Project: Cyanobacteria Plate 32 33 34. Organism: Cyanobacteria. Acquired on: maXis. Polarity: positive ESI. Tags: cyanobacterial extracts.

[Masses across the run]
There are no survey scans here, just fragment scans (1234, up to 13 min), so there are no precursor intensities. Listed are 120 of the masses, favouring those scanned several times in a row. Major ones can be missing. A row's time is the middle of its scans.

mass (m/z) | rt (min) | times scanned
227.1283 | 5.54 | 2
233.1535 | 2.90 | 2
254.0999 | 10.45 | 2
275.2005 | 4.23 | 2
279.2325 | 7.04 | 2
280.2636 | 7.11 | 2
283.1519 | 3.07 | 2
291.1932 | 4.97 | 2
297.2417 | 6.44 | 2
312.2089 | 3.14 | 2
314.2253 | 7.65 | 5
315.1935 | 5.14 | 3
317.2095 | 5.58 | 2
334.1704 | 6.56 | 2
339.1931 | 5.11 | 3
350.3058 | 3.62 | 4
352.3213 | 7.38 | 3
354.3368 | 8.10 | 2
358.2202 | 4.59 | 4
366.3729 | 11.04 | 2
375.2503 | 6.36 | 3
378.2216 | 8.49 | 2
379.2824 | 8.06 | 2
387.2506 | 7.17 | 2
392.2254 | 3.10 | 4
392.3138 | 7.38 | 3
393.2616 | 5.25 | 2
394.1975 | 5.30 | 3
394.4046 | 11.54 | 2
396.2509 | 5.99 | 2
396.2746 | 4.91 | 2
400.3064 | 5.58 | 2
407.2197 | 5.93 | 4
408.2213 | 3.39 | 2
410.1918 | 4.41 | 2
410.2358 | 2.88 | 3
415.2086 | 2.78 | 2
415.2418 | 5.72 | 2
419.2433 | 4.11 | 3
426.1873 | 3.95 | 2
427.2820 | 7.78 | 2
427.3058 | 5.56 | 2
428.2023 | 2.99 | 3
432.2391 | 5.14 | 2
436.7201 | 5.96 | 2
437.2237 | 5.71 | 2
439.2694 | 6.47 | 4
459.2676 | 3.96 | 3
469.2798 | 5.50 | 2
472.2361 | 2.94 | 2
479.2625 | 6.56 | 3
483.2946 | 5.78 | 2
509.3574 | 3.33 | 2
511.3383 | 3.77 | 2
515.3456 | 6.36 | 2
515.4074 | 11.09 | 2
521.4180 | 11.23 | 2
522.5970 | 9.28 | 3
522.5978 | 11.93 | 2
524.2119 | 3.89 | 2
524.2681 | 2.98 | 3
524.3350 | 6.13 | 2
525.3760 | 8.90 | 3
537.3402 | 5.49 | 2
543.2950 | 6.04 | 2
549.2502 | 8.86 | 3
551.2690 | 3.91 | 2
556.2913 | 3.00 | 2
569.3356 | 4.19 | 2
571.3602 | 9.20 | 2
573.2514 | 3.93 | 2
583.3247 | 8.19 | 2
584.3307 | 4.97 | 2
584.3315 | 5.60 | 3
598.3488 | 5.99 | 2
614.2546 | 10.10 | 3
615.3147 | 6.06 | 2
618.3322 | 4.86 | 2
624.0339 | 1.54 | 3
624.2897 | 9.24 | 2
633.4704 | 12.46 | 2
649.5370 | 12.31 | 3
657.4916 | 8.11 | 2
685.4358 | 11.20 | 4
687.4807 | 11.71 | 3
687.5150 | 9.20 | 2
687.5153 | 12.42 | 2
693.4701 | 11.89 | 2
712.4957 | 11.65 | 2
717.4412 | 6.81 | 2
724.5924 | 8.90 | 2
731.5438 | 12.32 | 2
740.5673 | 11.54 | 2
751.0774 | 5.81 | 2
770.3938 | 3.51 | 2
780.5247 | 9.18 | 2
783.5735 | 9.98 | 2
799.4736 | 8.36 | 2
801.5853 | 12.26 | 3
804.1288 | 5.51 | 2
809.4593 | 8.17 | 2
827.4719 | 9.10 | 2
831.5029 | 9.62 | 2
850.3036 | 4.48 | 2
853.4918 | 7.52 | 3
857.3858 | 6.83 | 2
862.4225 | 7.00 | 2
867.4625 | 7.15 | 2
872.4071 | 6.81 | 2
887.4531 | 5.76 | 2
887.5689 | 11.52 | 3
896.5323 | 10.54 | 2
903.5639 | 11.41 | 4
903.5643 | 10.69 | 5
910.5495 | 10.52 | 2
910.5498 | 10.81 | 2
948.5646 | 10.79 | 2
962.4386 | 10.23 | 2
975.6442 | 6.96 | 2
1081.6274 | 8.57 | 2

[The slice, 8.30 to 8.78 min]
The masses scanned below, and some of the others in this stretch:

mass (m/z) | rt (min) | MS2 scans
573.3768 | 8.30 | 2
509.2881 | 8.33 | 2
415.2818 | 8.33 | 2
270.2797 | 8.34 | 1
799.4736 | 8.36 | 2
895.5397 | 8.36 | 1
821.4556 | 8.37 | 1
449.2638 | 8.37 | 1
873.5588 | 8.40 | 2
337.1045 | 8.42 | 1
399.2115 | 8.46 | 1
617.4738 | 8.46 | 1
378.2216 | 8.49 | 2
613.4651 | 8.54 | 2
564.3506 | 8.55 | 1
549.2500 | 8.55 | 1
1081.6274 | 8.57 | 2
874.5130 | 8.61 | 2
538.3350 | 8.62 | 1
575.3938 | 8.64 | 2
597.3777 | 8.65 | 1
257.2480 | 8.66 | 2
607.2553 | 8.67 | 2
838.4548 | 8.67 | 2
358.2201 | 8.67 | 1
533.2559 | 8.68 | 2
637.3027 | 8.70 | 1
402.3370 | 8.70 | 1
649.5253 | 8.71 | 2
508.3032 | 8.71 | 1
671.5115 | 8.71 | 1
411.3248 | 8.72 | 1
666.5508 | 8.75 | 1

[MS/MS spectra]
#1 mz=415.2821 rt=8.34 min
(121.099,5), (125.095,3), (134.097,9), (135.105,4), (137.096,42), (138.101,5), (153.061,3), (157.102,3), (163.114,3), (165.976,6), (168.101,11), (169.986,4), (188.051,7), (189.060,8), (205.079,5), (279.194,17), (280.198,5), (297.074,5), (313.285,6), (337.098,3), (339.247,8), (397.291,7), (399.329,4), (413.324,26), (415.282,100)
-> Low-mass fragments fit 157.102 C12H13+, 134.097 C9H12N+. Formula: undetermined. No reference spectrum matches.

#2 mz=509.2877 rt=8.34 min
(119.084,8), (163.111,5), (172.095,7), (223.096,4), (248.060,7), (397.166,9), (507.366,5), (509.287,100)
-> Ion formula C29H42NaO6+; adduct and structure open. Another ion of the same compound would help confirm this. (p = 0.93).
Peaks: 163.111: C11H15O+ | 223.096: C12H15O4+ | 509.287: C29H42NaO6+ (precursor)

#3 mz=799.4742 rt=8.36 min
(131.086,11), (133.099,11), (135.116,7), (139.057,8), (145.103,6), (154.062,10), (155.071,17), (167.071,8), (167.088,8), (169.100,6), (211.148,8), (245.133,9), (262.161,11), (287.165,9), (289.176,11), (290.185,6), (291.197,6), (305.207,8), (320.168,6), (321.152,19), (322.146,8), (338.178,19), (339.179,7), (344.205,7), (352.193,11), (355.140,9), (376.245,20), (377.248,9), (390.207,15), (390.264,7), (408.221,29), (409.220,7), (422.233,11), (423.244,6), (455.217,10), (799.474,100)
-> Low-mass fragments fit 169.100 C13H13+, 155.071 C8H11O3+, 135.116 C10H15+, 131.086 C10H11+. Formula: undetermined. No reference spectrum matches.

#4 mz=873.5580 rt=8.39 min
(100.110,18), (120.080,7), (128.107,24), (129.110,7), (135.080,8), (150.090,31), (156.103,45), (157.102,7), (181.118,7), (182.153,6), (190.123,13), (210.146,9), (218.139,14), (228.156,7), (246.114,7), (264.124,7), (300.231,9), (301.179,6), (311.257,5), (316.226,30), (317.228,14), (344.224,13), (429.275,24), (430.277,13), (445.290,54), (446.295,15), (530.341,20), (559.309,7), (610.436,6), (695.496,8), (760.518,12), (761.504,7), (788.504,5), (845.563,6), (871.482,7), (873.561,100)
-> Neutral losses: CO to 845.563. Low-mass fragments fit 157.102 C12H13+. Formula: undetermined. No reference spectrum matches.

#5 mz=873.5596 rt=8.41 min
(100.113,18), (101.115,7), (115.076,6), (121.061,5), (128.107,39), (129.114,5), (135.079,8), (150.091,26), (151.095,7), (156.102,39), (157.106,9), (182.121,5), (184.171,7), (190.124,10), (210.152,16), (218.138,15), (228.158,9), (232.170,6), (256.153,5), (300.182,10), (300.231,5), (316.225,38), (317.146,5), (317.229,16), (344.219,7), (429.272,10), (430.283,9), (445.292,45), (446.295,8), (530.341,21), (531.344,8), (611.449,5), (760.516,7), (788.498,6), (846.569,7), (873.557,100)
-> Low-mass fragments fit 115.076 C6H11O2+, 100.113 C6H14N+. Formula: undetermined. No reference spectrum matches.

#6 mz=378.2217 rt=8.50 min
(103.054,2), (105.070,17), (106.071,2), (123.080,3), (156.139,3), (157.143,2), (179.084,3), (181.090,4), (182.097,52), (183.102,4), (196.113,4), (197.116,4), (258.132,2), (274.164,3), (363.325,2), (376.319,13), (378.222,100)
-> Likely formula C28H27N ([M+H]+, ion C28H28N+). A better scan would help confirm this. (p = 0.92).
Peaks: 105.070: C8H9+ | 182.097: C13H12N+ | 378.222: C28H28N+ (precursor)
Possible structures for C28H27N [M+H]+ (probability): 4-(1-phenylethyl)-N-[4-(1-phenylethyl)phenyl]aniline, CC(c1ccccc1)c1ccc(Nc2ccc(C(C)c3ccccc3)cc2)cc1 27% | 2-(1-phenylethyl)-N-[2-(1-phenylethyl)phenyl]aniline, CC(c1ccccc1)c1ccccc1Nc1ccccc1C(C)c1ccccc1 10% | 3-(1-phenylethyl)-N-[3-(1-phenylethyl)phenyl]aniline, CC(c1ccccc1)c1cccc(Nc2cccc(C(C)c3ccccc3)c2)c1 5% | something else 58%

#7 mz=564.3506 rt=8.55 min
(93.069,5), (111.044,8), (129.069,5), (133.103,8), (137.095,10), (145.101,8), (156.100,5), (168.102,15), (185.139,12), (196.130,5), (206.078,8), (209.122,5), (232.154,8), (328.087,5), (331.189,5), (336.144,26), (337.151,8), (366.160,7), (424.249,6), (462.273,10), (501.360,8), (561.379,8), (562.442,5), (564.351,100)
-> Low-mass fragments fit 145.101 C11H13+, 129.069 C10H9+, 111.044 C6H7O2+. Formula: undetermined. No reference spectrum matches.

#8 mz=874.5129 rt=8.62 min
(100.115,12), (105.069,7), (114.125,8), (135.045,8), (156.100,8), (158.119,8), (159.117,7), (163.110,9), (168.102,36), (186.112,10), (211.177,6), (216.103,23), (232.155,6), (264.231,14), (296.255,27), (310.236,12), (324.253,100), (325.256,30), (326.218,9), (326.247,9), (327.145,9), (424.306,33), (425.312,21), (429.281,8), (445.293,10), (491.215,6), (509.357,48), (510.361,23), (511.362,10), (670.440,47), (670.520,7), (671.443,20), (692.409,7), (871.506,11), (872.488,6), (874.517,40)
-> Low-mass fragments fit 159.117 C12H15+, 105.069 C8H9+. Formula: undetermined. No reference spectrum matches.

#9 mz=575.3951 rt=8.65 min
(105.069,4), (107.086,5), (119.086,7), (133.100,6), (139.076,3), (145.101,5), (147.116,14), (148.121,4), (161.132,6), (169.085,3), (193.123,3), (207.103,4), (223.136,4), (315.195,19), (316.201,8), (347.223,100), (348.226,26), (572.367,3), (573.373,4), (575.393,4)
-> Ion formula probably C34H55O7+. (p = 0.51).
Peaks: 107.086: C8H11+ | 119.086: C9H11+ | 133.100: C10H13+ | 145.101: C11H13+ | 147.116: C11H15+ | 161.132: C12H17+ | 315.195: C20H27O3+ | 347.223: C21H31O4+ | 575.393: C34H55O7+ (precursor)

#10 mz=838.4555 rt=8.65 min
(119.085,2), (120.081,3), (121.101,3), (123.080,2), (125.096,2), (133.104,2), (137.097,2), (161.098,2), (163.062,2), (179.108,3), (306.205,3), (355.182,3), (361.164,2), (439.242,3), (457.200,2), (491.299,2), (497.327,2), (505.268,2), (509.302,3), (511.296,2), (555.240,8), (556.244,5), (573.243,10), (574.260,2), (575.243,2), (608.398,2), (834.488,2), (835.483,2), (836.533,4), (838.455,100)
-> Low-mass fragments fit 137.097 C9H13O+, 121.101 C9H13+, 120.081 C8H10N+. Formula: undetermined. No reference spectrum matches.

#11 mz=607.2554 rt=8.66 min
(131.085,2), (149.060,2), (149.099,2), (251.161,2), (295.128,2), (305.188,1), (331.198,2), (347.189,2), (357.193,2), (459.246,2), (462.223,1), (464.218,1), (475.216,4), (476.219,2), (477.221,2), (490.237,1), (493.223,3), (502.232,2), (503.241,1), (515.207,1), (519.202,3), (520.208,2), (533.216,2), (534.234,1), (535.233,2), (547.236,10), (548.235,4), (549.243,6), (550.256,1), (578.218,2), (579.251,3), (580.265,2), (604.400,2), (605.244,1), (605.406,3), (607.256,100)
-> Neutral losses: C2H4O2 to 547.236. Low-mass fragments fit 131.085 C10H11+. Formula: undetermined. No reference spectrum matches.

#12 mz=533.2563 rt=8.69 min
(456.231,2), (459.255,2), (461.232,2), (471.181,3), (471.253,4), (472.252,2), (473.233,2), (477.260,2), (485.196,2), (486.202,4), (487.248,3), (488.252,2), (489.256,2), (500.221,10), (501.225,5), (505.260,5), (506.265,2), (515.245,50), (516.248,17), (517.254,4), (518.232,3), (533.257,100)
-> Likely formula C33H32N4O3 ([M+H]+, ion C33H33N4O3+). (p = 0.76). Likely class: Tetrapyrroles and derivatives.
Peaks: 471.181: C30H23N4O2+ | 471.253: C32H31N4+ | 485.196: C31H25N4O2+ | 487.248: C32H31N4O+ | 500.221: C32H28N4O2+• | 501.225: C32H29N4O2+ | 505.260: C32H33N4O2+ | 515.245: C33H31N4O2+ | 533.257: C33H33N4O3+ (precursor)

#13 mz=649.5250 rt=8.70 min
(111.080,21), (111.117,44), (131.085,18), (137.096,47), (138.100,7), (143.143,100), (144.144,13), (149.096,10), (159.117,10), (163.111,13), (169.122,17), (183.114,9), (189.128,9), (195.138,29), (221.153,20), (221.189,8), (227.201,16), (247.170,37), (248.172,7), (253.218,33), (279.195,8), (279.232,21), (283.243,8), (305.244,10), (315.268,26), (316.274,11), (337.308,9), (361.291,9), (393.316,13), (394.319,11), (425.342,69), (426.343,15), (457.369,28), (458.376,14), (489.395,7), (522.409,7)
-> Low-mass fragments fit 159.117 C12H15+, 131.085 C10H11+, 111.117 C8H15+. Formula: undetermined. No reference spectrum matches.

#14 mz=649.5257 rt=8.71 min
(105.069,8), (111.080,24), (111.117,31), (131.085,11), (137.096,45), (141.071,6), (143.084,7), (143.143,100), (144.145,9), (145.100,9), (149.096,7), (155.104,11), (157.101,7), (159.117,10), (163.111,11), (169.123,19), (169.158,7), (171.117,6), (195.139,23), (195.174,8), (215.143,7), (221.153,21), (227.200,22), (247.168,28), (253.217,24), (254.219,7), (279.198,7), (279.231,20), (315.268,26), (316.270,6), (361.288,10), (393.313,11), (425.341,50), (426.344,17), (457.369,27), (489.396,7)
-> Low-mass fragments fit 171.117 C13H15+, 169.123 C10H17O2+, 159.117 C12H15+, 157.101 C12H13+, 141.071 C11H9+, 111.117 C8H15+, 105.069 C8H9+. Formula: undetermined. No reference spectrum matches.

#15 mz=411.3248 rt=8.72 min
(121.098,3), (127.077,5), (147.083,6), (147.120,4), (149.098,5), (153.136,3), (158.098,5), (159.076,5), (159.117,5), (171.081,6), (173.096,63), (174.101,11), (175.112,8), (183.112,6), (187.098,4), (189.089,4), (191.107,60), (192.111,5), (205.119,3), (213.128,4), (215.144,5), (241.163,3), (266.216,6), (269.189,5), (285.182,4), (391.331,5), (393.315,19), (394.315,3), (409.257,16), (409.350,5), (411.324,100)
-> Likely formula C28H42O2 ([M+H]+, ion C28H43O2+). (p = 0.92). Likely class: Steroids and steroid derivatives.
Peaks: 159.117: C12H15+ | 171.081: C12H11O+ | 173.096: C12H13O+ | 175.112: C12H15O+ | 191.107: C12H15O2+ | 213.128: C15H17O+ | 215.144: C15H19O+ | 269.189: C19H25O+ | 393.315: C28H41O+ | 411.324: C28H43O2+ (precursor)
Possible structures (probability): C=C(CCC(C)C1CCC2C3=C(CCC21C)C1(C)CCC(O)CC1=CC3=O)C(C)C as [M+H]+ (in silico) 18% | Ergosterol peroxide, CC(C)C(C)C=CC(C)C1CCC2C1(C)CCC1C23C=CC2(CC(O)CCC12C)OO3 as [M+H-H2O]+ 13% | something else 69%

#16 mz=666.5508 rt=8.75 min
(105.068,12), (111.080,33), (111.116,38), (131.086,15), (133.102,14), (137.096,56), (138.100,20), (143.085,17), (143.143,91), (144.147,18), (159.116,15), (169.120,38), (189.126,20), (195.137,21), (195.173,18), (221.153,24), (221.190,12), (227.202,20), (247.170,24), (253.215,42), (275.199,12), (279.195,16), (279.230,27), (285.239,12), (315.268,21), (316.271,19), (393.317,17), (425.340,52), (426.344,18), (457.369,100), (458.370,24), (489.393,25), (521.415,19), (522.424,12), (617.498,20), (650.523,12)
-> Low-mass fragments fit 143.085 C11H11+, 133.102 C10H13+, 131.086 C10H11+, 111.116 C8H15+. Formula: undetermined. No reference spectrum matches.

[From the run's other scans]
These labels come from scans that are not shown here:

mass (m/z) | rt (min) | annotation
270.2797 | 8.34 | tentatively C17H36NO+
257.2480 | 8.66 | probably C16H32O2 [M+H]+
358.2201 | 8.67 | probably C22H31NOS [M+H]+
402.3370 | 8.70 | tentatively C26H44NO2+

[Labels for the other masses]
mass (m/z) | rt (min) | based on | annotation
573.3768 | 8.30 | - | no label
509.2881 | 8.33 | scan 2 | probably C29H42NaO6+
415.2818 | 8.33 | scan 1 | no label
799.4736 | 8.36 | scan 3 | no label
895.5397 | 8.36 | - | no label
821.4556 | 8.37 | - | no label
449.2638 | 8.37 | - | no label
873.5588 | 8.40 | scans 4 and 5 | no label
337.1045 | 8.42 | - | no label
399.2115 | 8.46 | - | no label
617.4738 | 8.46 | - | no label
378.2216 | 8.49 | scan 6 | probably C28H27N [M+H]+
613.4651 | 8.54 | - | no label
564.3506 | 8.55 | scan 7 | no label
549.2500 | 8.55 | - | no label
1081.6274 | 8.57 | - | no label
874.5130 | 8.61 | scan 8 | no label
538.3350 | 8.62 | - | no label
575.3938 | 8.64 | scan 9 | tentatively C34H55O7+
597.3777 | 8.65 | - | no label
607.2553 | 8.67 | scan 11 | no label
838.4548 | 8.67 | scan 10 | no label
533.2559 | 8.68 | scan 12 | probably C33H32N4O3 [M+H]+
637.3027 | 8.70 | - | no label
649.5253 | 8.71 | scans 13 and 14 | no label
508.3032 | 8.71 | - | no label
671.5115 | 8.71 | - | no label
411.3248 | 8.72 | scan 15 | probably C28H42O2 [M+H]+
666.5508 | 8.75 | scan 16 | no label